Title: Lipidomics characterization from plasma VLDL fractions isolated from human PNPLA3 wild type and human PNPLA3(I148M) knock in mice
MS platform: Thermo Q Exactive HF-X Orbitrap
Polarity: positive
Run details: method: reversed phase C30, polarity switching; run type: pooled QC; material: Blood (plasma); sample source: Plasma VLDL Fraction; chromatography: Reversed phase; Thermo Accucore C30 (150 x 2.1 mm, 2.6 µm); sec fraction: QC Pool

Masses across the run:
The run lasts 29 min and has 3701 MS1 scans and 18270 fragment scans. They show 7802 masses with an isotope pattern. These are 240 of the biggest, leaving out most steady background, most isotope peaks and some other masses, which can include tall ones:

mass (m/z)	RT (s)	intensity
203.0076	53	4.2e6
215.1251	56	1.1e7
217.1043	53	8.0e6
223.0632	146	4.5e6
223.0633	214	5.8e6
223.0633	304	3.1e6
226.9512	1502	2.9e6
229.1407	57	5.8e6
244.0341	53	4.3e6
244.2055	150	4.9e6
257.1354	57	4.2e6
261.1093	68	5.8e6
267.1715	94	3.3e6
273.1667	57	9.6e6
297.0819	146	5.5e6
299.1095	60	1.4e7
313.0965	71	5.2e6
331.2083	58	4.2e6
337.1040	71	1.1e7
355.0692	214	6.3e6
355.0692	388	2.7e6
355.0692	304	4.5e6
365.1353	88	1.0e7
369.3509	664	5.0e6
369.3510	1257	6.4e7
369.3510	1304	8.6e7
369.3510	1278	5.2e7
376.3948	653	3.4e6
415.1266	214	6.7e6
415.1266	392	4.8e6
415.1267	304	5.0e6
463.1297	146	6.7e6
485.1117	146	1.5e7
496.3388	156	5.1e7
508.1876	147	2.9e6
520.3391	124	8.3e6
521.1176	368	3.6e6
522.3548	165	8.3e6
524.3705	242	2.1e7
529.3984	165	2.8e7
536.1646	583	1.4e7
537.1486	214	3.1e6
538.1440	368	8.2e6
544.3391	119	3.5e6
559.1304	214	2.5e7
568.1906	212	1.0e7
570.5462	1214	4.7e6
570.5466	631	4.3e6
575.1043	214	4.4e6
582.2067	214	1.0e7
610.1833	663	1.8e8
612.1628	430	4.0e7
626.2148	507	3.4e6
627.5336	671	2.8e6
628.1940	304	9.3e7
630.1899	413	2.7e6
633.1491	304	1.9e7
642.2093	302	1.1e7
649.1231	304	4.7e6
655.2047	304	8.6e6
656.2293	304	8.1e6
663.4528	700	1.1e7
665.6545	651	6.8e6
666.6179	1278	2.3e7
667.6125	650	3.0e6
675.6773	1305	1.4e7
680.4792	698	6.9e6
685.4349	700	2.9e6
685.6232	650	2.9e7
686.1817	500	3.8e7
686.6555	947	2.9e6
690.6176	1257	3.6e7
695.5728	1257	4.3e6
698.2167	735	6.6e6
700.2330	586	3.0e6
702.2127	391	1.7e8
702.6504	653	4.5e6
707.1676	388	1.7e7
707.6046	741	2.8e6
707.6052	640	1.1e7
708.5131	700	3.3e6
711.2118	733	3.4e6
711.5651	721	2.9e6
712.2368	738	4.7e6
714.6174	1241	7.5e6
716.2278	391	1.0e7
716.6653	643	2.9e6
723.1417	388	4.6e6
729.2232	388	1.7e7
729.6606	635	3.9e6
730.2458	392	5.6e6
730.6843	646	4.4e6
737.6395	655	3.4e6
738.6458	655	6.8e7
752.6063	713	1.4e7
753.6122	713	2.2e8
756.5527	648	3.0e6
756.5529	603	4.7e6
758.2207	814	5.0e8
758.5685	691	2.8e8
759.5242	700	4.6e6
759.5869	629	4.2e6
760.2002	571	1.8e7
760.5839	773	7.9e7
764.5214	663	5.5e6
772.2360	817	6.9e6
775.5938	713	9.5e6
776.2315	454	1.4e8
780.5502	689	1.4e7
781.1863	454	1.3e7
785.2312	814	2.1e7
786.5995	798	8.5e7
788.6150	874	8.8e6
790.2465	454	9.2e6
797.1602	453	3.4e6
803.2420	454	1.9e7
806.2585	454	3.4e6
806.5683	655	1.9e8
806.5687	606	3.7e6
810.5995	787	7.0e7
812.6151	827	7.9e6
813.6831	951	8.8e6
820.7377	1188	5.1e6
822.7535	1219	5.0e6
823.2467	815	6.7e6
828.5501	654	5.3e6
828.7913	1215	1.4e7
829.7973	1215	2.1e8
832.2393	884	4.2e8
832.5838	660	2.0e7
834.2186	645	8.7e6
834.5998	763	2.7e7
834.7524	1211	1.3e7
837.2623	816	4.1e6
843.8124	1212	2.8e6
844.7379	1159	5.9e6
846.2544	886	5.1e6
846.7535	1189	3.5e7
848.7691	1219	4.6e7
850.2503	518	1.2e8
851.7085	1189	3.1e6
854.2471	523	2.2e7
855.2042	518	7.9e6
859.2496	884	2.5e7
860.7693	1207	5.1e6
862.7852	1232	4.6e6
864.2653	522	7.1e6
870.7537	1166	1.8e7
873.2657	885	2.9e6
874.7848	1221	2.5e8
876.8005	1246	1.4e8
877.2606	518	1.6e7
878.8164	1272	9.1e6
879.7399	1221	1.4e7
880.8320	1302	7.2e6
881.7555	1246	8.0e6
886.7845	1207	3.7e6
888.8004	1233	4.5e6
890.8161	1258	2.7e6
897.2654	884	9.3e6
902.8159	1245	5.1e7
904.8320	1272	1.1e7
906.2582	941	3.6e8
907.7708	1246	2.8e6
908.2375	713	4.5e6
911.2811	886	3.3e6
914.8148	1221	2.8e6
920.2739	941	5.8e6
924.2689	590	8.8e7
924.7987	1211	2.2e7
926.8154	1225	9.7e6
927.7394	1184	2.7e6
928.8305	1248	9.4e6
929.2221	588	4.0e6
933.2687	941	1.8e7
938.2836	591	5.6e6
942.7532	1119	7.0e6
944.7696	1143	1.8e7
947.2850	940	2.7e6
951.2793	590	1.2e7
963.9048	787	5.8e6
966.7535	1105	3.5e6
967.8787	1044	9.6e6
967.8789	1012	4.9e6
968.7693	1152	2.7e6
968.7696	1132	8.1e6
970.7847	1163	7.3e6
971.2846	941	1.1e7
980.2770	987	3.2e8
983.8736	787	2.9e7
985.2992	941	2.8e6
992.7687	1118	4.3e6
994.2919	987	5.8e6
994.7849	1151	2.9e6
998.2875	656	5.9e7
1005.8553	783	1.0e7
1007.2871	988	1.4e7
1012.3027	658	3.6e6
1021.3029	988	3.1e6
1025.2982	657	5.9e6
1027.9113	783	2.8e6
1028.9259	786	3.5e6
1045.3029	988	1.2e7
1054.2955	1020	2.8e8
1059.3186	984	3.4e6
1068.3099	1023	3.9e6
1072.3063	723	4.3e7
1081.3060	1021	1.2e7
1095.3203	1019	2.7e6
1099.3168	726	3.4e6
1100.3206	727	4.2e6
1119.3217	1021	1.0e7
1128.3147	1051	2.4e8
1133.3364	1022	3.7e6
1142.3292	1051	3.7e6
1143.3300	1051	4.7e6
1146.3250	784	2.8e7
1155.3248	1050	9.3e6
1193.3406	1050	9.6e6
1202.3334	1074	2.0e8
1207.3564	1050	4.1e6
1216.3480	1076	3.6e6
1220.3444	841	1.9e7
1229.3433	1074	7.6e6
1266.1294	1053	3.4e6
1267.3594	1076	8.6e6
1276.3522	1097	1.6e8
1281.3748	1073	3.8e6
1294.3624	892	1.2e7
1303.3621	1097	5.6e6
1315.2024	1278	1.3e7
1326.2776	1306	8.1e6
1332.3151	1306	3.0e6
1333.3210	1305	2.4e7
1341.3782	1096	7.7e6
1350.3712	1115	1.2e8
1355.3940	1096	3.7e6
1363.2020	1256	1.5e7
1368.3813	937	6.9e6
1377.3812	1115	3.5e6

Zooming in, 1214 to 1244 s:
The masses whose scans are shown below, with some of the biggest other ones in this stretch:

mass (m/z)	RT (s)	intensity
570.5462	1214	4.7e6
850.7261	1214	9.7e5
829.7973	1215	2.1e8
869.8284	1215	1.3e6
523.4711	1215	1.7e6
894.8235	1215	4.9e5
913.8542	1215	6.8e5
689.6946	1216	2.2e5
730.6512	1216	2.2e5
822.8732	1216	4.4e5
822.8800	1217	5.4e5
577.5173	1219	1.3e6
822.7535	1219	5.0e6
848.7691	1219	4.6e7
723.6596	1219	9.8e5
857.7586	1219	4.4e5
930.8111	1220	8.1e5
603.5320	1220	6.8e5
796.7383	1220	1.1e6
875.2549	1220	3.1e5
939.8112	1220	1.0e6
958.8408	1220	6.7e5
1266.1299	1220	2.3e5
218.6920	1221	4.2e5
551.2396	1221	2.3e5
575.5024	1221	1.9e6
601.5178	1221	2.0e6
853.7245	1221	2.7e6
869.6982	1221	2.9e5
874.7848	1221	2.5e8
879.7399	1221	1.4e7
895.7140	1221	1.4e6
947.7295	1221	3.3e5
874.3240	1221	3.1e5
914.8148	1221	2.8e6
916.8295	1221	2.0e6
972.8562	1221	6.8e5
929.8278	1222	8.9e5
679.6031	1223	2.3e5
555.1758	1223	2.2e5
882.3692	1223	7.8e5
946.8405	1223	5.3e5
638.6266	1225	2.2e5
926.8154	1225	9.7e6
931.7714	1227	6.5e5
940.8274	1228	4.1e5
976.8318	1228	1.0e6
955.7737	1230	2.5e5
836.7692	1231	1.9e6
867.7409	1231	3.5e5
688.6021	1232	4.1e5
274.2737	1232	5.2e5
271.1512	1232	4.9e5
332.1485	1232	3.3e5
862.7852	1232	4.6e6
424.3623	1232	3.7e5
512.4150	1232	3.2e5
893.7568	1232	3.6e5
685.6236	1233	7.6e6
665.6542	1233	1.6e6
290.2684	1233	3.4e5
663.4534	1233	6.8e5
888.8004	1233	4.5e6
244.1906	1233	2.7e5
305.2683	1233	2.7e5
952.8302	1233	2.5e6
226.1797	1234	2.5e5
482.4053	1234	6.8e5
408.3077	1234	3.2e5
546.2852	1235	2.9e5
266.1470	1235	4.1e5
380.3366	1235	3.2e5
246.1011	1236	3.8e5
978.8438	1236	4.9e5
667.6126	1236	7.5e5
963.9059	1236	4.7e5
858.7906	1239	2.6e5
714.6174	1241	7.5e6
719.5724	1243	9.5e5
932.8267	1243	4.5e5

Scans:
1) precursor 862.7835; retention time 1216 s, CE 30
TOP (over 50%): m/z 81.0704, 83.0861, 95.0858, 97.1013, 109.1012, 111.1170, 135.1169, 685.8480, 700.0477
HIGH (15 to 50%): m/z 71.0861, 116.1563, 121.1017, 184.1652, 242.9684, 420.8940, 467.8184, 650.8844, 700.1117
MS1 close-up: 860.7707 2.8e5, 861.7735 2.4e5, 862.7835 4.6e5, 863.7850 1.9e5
Likely formula C54H100O6 ([M+NH4]+, ion C54H104NO6+).

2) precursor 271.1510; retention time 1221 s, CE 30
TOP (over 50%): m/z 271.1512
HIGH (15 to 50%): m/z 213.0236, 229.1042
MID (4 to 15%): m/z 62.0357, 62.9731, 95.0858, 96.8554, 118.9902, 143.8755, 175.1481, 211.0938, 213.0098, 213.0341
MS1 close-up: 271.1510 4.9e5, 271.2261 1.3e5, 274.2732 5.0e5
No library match. Formula: undetermined. Precursor loses C3H6 to 229.1042. Low-mass fragments fit 95.0858 C7H11+.

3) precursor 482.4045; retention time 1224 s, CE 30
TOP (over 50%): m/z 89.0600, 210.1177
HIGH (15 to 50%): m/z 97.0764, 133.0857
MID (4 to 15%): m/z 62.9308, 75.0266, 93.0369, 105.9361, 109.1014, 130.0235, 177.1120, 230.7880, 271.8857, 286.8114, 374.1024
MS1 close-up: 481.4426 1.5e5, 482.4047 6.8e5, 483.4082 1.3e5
Likely formula C25H52O7 ([M+NH4]+, ion C25H56NO7+). Class: Organooxygen compounds. A better scan would help confirm this.
Structure candidates for C25H52O7 [M+NH4]+, most likely first:
CCCCCCCCCCCCCOCCOCCOCCOCCOCCOCCO (46%)
CC(C)CCCCCCCCCCOCCOCCOCCOCCOCCOCCO (3%)
not listed (51%)
Peaks:
109.1014 C8H13+

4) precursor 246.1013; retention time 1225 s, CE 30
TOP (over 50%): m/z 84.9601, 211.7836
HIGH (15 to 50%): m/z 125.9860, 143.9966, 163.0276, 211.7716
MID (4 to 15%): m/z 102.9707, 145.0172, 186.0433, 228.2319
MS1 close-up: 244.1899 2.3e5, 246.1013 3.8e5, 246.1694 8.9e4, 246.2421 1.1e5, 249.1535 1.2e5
Probably not a sample metabolite as such: calcium adduct ion, CaC9H20NO4+.

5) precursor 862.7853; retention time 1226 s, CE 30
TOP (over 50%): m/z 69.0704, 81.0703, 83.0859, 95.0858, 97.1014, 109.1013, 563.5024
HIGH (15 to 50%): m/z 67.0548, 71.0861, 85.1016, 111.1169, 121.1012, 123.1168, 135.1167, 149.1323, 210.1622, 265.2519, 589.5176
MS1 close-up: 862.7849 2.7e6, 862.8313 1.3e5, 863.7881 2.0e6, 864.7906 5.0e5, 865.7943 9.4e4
[M+NH4]+ of TG 51:2, C54H100O6 (rule-based lipid annotation).
Peaks:
563.5024 C36H67O4+
265.2519 C18H33O+
149.1323 C11H17+
135.1167 C10H15+
123.1168 C9H15+
121.1012 C9H13+
111.1169 C8H15+
109.1013 C8H13+
97.1014 C7H13+
95.0858 C7H11+
85.1016 C6H13+
83.0859 C6H11+
81.0703 C6H9+
71.0861 C5H11+
69.0704 C5H9+
67.0548 C5H7+

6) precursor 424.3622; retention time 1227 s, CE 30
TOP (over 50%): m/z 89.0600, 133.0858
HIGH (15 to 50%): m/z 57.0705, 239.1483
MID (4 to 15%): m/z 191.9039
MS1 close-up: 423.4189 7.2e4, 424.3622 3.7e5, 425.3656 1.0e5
Likely Laureth-5, CCCCCCCCCCCCOCCOCCOCCOCCOCCO or a close isomer (C22H46O6, [M+NH4]+).
Structure candidates for C22H46O6 [M+NH4]+, most likely first:
Laureth-5, CCCCCCCCCCCCOCCOCCOCCOCCOCCO (28%)
not listed (72%)
Peaks:
239.1483 C10H23O6+
57.0705 C4H9+

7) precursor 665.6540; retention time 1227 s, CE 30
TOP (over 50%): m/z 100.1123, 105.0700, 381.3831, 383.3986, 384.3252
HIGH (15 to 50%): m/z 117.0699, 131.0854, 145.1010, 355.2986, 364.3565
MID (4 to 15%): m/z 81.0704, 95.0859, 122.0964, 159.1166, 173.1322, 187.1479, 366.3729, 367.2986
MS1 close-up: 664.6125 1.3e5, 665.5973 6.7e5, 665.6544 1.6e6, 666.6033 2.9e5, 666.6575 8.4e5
Likely formula C42H84N2O3 ([M+H]+, ion C42H85N2O3+).
Structure candidates for C42H84N2O3 [M+H]+, most likely first:
CCCCCCCCCCCCCCCCCC(=O)NCCCCCCNC(=O)CCCCCCCCCCC(O)CCCCCC (in silico) (11%)
not listed (89%)
Peaks:
381.3831 C24H49N2O+
366.3729 C24H48NO+
187.1479 C14H19+
173.1322 C13H17+
159.1166 C12H15+
145.1010 C11H13+
131.0854 C10H11+
122.0964 C8H12N+
117.0699 C9H9+
105.0700 C8H9+
100.1123 C6H14N+
95.0859 C7H11+
81.0704 C6H9+

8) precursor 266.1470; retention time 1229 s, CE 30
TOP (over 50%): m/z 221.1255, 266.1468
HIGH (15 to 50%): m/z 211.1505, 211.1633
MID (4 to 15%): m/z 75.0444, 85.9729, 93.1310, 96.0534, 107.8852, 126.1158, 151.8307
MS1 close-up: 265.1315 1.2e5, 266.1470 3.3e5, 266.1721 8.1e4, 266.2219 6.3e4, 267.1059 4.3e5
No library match. Formula: undetermined. Precursor loses CH3NO to 221.1255. Low-mass fragments fit 75.0444 C3H7O2+.

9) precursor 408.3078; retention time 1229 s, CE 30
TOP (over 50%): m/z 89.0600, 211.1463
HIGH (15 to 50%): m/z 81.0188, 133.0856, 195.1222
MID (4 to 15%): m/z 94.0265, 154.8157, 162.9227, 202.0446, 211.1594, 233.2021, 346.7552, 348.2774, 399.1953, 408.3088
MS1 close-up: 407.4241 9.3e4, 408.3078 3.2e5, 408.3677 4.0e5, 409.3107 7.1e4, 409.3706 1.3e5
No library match. Formula: undetermined. Low-mass fragments fit 133.0856 C6H13O3+, 89.0600 C4H9O2+. Often a marker: 133.0856 (polyethylene glycol unit), 89.0600 (polyethylene glycol unit); isomers are possible. The spectrum may be mixed.

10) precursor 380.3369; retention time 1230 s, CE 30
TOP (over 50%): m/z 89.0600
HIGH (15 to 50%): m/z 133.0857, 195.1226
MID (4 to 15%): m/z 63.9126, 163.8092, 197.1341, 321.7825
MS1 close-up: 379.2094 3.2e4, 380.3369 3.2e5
Likely 3,6,9,12-Tetraoxatetracosan-1-ol, CCCCCCCCCCCCOCCOCCOCCOCCO or a close isomer (C20H42O5, [M+NH4]+). Class: Organooxygen compounds.
Structure candidates for C20H42O5 [M+NH4]+, most likely first:
3,6,9,12-Tetraoxatetracosan-1-ol, CCCCCCCCCCCCOCCOCCOCCOCCO (33%)
2-[2-[2-(2-dodecan-2-yloxyethoxy)ethoxy]ethoxy]ethanol, CCCCCCCCCCC(C)OCCOCCOCCOCCO (9%)
2-[2-[2-(2-dodecan-3-yloxyethoxy)ethoxy]ethoxy]ethanol, CCCCCCCCCC(CC)OCCOCCOCCOCCO (6%)
not listed (52%)
Peaks:
195.1226 C8H19O5+

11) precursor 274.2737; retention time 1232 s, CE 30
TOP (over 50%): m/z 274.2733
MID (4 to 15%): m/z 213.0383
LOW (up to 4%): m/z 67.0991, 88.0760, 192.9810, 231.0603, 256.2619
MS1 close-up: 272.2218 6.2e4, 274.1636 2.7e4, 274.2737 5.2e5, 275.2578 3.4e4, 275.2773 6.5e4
Ion formula probably C16H36NO2+.

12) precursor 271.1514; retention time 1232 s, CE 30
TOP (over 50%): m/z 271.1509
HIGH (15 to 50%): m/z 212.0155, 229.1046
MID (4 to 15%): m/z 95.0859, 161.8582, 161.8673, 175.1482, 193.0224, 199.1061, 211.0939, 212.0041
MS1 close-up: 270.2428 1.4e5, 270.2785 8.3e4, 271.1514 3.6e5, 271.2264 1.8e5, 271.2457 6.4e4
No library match. Formula: undetermined. Precursor loses C3H6 to 229.1046. Low-mass fragments fit 95.0859 C7H11+.

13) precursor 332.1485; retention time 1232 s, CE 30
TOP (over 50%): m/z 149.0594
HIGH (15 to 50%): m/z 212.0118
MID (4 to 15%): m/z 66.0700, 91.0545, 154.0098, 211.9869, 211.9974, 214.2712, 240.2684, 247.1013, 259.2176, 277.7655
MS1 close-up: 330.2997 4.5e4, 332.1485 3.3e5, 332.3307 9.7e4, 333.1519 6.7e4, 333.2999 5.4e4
Ion formula probably C18H22NO5+.
Peaks:
149.0594 C9H9O2+
91.0545 C7H7+

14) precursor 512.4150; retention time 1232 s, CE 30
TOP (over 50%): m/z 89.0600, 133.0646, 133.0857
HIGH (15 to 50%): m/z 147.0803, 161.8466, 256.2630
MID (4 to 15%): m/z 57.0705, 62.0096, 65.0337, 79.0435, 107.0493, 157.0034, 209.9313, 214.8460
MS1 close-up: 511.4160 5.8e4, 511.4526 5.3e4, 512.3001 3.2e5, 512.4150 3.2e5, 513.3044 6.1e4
Ion formula probably C26H58NO8+. The call may need more than this one scan. The spectrum may be mixed.
Structure candidates for C26H54O8 [M+NH4]+, most likely first:
Dodecylheptaglycol, CCCCCCCCCCCCOCCOCCOCCOCCOCCOCCOCCO (45%)
not listed (55%)
Peaks:
256.2630 C16H34NO+
147.0803 C10H11O+
133.0857 C6H13O3+
133.0646 C9H9O+
107.0493 C7H7O+
89.0600 C4H9O2+
57.0705 C4H9+

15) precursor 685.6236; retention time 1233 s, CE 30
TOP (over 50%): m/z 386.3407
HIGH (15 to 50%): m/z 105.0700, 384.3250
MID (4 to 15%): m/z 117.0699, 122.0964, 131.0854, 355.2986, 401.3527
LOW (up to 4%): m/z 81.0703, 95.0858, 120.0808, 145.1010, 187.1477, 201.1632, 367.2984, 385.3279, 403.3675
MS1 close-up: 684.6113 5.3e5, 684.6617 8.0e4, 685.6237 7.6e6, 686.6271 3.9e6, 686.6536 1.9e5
Ion formula probably C44H81N2O3+.

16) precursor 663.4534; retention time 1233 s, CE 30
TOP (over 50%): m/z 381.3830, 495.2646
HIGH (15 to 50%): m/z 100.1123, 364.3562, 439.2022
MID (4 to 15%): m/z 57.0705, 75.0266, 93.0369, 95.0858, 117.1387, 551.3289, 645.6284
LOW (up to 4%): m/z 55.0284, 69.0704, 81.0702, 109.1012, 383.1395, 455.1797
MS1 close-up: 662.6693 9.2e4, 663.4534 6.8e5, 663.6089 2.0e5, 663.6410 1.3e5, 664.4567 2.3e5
Likely formula C42H63O4P ([M+H]+, ion C42H64O4P+).

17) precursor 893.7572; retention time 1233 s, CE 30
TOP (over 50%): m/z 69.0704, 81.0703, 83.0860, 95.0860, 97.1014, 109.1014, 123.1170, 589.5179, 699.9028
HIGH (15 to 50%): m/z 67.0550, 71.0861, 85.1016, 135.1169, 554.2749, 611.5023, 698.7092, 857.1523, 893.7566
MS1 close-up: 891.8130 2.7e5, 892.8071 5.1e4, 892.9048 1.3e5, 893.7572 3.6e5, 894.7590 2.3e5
Ion formula probably C56H102NaO6+.
Peaks:
893.7566 C56H102NaO6+ precursor
135.1169 C10H15+
123.1170 C9H15+
109.1014 C8H13+
97.1014 C7H13+
95.0860 C7H11+
85.1016 C6H13+
83.0860 C6H11+
81.0703 C6H9+
71.0861 C5H11+
69.0704 C5H9+
67.0550 C5H7+

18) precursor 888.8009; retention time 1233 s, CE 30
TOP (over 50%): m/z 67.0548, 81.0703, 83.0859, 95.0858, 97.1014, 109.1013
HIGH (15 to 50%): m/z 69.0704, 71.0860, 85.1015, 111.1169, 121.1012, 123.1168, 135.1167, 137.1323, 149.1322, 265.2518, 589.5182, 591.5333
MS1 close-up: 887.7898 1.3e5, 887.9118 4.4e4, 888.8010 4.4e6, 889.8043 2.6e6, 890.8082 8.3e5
triacylglycerol; TG 53:3; C56H102O6; [M+NH4]+.
Peaks:
589.5182 C38H69O4+
149.1322 C11H17+
137.1323 C10H17+
135.1167 C10H15+
123.1168 C9H15+
121.1012 C9H13+
111.1169 C8H15+
109.1013 C8H13+
97.1014 C7H13+
95.0858 C7H11+
85.1015 C6H13+
83.0859 C6H11+
81.0703 C6H9+
71.0860 C5H11+
69.0704 C5H9+
67.0548 C5H7+

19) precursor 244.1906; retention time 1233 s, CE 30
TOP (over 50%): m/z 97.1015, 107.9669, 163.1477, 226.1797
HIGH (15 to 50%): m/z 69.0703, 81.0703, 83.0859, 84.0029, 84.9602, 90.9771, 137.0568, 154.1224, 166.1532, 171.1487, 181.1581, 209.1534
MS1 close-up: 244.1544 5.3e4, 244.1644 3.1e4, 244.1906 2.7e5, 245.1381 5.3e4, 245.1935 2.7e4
[M+H]+ of C13H25NO3; a weak lead is N-Undecanoylglycine, CCCCCCCCCCC(=O)NCC(=O)O or something close to it.
Peaks:
226.1797 C13H24NO2+
209.1534 C13H21O2+
181.1581 C12H21O+
163.1477 C12H19+
154.1224 C9H16NO+
97.1015 C7H13+
83.0859 C6H11+
81.0703 C6H9+
69.0703 C5H9+

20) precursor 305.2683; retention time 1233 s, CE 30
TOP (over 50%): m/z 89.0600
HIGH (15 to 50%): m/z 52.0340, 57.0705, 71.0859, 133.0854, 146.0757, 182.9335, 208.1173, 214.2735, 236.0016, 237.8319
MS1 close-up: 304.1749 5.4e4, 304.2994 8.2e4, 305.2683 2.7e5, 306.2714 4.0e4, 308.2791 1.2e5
Likely formula C17H36O4 ([M+H]+, ion C17H37O4+). Class: Organooxygen compounds.
Structure candidates for C17H36O4 [M+H]+, most likely first:
2-[2-(2-undecoxyethoxy)ethoxy]ethanol, CCCCCCCCCCCOCCOCCOCCO (43%)
2-[2-[2-(3-methyldecoxy)ethoxy]ethoxy]ethanol, CCCCCCCC(C)CCOCCOCCOCCO (4%)
2-[2-[2-(8-methyldecoxy)ethoxy]ethoxy]ethanol, CCC(C)CCCCCCCOCCOCCOCCO (4%)
1-[2-[2-(2-butoxyethoxy)ethoxy]ethoxy]heptane, CCCCCCCOCCOCCOCCOCCCC (3%)
not listed (46%)
Peaks:
71.0859 C5H11+
57.0705 C4H9+

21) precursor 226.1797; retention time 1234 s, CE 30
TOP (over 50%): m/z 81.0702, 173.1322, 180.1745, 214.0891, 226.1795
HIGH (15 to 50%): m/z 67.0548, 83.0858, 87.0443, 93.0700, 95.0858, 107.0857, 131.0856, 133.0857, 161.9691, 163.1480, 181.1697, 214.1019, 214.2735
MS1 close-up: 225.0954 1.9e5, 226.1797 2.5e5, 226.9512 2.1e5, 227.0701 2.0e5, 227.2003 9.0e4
Ion formula C13H24NO2+; adduct and structure open.
Peaks:
226.1795 C13H24NO2+ precursor
180.1745 C12H22N+
173.1322 C13H17+
163.1480 C12H19+
131.0856 C10H11+
107.0857 C8H11+
95.0858 C7H11+
93.0700 C7H9+
87.0443 C4H7O2+
83.0858 C6H11+
81.0702 C6H9+
67.0548 C5H7+

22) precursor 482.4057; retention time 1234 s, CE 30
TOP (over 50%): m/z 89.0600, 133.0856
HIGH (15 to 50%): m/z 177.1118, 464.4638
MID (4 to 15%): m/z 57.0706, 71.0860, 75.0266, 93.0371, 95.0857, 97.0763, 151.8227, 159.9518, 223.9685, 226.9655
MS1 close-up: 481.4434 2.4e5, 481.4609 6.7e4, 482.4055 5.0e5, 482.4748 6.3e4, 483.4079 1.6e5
[M+NH4]+ of C25H52O7; a weak lead is CCCCCCCCCCCCCOCCOCCOCCOCCOCCOCCO or something close to it. Class: Organooxygen compounds.
Structure candidates for C25H52O7 [M+NH4]+, most likely first:
CCCCCCCCCCCCCOCCOCCOCCOCCOCCOCCO (30%)
CC(C)CCCCCCCCCCOCCOCCOCCOCCOCCOCCO (4%)
not listed (66%)
Peaks:
95.0857 C7H11+
71.0860 C5H11+
57.0706 C4H9+

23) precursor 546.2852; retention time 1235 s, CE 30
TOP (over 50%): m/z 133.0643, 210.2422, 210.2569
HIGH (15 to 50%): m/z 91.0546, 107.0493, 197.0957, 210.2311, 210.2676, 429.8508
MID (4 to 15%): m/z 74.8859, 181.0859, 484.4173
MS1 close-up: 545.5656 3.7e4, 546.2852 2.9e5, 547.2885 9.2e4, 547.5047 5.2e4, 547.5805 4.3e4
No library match. Formula: undetermined. Low-mass fragments fit 107.0493 C7H7O+, 91.0546 C7H7+. Often a marker: 91.0546 (benzyl or tropylium); isomers are possible.

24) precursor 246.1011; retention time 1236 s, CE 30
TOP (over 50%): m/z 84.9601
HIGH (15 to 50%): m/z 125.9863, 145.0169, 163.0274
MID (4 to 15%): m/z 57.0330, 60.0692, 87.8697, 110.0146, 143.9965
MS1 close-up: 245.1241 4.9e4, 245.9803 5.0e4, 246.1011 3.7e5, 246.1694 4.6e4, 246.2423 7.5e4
Probably not a sample metabolite as such: calcium adduct ion, CaC9H20NO4+.

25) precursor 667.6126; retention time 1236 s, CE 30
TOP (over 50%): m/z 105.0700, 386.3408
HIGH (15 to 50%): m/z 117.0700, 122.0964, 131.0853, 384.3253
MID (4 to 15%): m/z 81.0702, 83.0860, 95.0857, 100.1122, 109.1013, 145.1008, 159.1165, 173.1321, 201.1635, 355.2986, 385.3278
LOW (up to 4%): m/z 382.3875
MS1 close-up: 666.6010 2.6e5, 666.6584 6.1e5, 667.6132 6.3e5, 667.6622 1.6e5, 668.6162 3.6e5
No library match. Formula: undetermined. Low-mass fragments fit 131.0853 C10H11+, 122.0964 C8H12N+, 117.0700 C9H9+, 105.0700 C8H9+, 100.1122 C6H14N+, 95.0857 C7H11+.

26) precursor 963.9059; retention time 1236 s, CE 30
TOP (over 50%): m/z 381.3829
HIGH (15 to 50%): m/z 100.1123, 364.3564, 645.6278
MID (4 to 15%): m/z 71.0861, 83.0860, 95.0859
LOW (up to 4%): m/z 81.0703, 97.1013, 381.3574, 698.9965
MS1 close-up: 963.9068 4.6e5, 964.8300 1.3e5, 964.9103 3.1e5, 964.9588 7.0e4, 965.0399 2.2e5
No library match. Formula: undetermined. Low-mass fragments fit 100.1123 C6H14N+, 95.0859 C7H11+, 83.0860 C6H11+.

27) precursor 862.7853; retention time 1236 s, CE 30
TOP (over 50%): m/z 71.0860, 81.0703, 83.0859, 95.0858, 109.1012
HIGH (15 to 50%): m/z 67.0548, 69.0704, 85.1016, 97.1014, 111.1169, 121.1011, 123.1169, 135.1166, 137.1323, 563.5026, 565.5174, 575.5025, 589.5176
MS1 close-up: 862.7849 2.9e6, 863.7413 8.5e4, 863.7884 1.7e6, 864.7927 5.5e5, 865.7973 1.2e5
Level 3: TG 51:2 | C54H100O6 | [M+NH4]+.
Peaks:
575.5025 C37H67O4+
563.5026 C36H67O4+
137.1323 C10H17+
135.1166 C10H15+
123.1169 C9H15+
121.1011 C9H13+
111.1169 C8H15+
109.1012 C8H13+
97.1014 C7H13+
95.0858 C7H11+
85.1016 C6H13+
83.0859 C6H11+
81.0703 C6H9+
71.0860 C5H11+
69.0704 C5H9+
67.0548 C5H7+

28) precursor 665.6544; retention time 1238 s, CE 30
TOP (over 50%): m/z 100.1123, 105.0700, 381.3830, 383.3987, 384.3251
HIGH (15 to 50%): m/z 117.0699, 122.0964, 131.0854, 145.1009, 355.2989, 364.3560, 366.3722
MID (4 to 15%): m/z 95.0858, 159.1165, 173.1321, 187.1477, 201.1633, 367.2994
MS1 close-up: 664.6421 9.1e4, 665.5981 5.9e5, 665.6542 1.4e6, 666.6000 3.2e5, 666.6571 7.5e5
Likely formula C42H84N2O3 ([M+H]+, ion C42H85N2O3+).
Structure candidates for C42H84N2O3 [M+H]+, most likely first:
CCCCCCCCCCCCCCCCCC(=O)NCCCCCCNC(=O)CCCCCCCCCCC(O)CCCCCC (in silico) (11%)
not listed (89%)
Peaks:
355.2989 C25H39O+
201.1633 C15H21+
187.1477 C14H19+
173.1321 C13H17+
159.1165 C12H15+
145.1009 C11H13+
131.0854 C10H11+
122.0964 C8H12N+
117.0699 C9H9+
105.0700 C8H9+
100.1123 C6H14N+
95.0858 C7H11+

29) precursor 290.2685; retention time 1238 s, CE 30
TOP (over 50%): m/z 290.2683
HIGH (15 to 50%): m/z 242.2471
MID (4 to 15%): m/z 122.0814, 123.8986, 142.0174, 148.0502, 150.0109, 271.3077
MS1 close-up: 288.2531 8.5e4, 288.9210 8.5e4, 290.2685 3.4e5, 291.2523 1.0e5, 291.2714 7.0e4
Ion formula probably C16H36NO3+.

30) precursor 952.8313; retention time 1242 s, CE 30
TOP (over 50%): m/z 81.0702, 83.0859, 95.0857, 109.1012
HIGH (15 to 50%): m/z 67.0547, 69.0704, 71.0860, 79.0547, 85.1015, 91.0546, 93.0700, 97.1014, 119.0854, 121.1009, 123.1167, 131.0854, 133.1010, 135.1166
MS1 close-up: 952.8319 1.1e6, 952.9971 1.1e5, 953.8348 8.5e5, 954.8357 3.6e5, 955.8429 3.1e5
Ion formula probably C61H110NO6+.
Peaks:
135.1166 C10H15+
133.1010 C10H13+
131.0854 C10H11+
123.1167 C9H15+
121.1009 C9H13+
119.0854 C9H11+
109.1012 C8H13+
97.1014 C7H13+
95.0857 C7H11+
93.0700 C7H9+
91.0546 C7H7+
85.1015 C6H13+
83.0859 C6H11+
81.0702 C6H9+
79.0547 C6H7+
71.0860 C5H11+
69.0704 C5H9+
67.0547 C5H7+

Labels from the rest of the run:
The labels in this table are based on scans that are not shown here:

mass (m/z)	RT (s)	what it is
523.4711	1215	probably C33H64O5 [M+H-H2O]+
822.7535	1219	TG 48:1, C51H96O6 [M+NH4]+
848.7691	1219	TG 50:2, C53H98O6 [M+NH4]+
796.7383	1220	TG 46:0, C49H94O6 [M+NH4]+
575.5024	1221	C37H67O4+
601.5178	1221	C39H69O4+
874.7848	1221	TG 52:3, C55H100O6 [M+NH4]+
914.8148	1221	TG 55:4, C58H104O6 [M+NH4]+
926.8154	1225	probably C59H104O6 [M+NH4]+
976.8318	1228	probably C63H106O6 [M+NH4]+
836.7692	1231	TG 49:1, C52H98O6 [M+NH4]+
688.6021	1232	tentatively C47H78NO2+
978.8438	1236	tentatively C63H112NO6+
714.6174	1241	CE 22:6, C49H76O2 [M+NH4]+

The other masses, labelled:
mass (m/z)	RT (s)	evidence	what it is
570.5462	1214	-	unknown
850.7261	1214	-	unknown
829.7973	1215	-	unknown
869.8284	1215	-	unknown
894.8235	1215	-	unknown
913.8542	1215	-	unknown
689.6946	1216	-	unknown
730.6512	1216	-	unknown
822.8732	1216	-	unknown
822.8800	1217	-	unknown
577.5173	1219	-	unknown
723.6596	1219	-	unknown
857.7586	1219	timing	probably [M+H]+ of the molecule that gives 874.7848 (TG 52:3)
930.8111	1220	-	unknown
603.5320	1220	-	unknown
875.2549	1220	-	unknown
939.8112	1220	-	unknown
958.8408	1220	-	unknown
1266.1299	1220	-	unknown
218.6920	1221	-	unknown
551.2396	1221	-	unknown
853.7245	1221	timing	probably [M+Na]+ of the molecule that gives 848.7691 (TG 50:2)
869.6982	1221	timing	probably [M+K]+ of the molecule that gives 848.7691 (TG 50:2)
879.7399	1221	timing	probably [M+Na]+ of the molecule that gives 874.7848 (TG 52:3)
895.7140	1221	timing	probably [M+K]+ of the molecule that gives 874.7848 (TG 52:3)
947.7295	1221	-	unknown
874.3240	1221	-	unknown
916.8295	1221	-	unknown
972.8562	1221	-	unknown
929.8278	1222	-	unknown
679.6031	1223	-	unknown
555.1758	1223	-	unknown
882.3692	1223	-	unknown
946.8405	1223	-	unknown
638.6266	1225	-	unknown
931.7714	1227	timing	probably [M+Na]+ of the molecule that gives 926.8154 (C59H104O6)
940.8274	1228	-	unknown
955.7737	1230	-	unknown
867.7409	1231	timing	probably [M+Na]+ of the molecule that gives 862.7852 (TG 51:2)
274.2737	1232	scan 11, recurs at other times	tentatively C16H36NO2+ (perhaps background, or a peak's tail)
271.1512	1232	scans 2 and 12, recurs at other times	unknown (perhaps background, or a peak's tail)
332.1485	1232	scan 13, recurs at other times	tentatively C18H22NO5+ (perhaps background, or a peak's tail)
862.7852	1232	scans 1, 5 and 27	TG 51:2, C54H100O6 [M+NH4]+
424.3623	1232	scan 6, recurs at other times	likely Laureth-5 or an isomer, C22H46O6 [M+NH4]+, usually a lab contaminant (perhaps background, or a peak's tail)
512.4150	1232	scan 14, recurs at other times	tentatively C26H58NO8+ (the spectrum may be mixed) (perhaps background, or a peak's tail)
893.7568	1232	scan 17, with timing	probably [M+Na]+ of the molecule that gives 888.8004 (TG 53:3)
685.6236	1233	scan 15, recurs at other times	tentatively C44H81N2O3+ (perhaps background, or a peak's tail)
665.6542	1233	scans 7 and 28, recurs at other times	probably C42H84N2O3 [M+H]+ (perhaps background, or a peak's tail)
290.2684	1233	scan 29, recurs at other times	tentatively C16H36NO3+ (perhaps background, or a peak's tail)
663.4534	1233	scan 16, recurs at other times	probably C42H63O4P [M+H]+ (perhaps background, or a peak's tail)
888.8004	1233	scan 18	TG 53:3, C56H102O6 [M+NH4]+
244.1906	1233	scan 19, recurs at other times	tentatively N-Undecanoylglycine or an isomer, C13H25NO3 [M+H]+ (perhaps background, or a peak's tail)
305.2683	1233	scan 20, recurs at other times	probably C17H36O4 [M+H]+ (perhaps background, or a peak's tail)
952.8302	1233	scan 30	tentatively C61H110NO6+
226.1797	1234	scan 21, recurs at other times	C13H24NO2+ (perhaps background, or a peak's tail)
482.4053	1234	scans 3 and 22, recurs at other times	tentatively CCCCCCCCCCCCCOCCOCCOCCOCCOCCOCCO or an isomer, C25H52O7 [M+NH4]+, usually a lab contaminant (perhaps background, or a peak's tail)
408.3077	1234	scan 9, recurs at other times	unknown (perhaps background, or a peak's tail)
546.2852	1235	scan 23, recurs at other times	unknown (perhaps background, or a peak's tail)
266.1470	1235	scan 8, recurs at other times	unknown (perhaps background, or a peak's tail)
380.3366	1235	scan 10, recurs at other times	likely 3,6,9,12-Tetraoxatetracosan-1-ol or an isomer, C20H42O5 [M+NH4]+, usually a lab contaminant (perhaps background, or a peak's tail)
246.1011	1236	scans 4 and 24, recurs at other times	probably a calcium adduct ion (perhaps background, or a peak's tail)
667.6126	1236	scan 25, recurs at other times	unknown (perhaps background, or a peak's tail)
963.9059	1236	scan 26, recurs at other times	unknown (perhaps background, or a peak's tail)
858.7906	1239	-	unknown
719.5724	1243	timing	probably [M+Na]+ of the molecule that gives 714.6174 (CE 22:6)
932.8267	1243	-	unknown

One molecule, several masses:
- At 1219 s, 3 masses probably come from one molecule, TG 50:2 (C53H98O6): 848.7691 [M+NH4]+, 853.7245 [M+Na]+ and 869.6982 [M+K]+.
- At 1221 s, 4 masses probably come from one molecule, TG 52:3 (C55H100O6): 874.7848 [M+NH4]+, 857.7586 [M+H]+, 879.7399 [M+Na]+ and 895.7140 [M+K]+.
- At 1225 s, 2 masses probably come from one molecule, C59H104O6: 926.8154 [M+NH4]+ and 931.7714 [M+Na]+.
- At 1232 s, 2 masses probably come from one molecule, TG 51:2 (C54H100O6): 862.7852 [M+NH4]+ and 867.7409 [M+Na]+.
- At 1233 s, 2 masses probably come from one molecule, TG 53:3 (C56H102O6): 888.8004 [M+NH4]+ and 893.7568 [M+Na]+.
- At 1241 s, 2 masses probably come from one molecule, CE 22:6 (C49H76O2): 714.6174 [M+NH4]+ and 719.5724 [M+Na]+.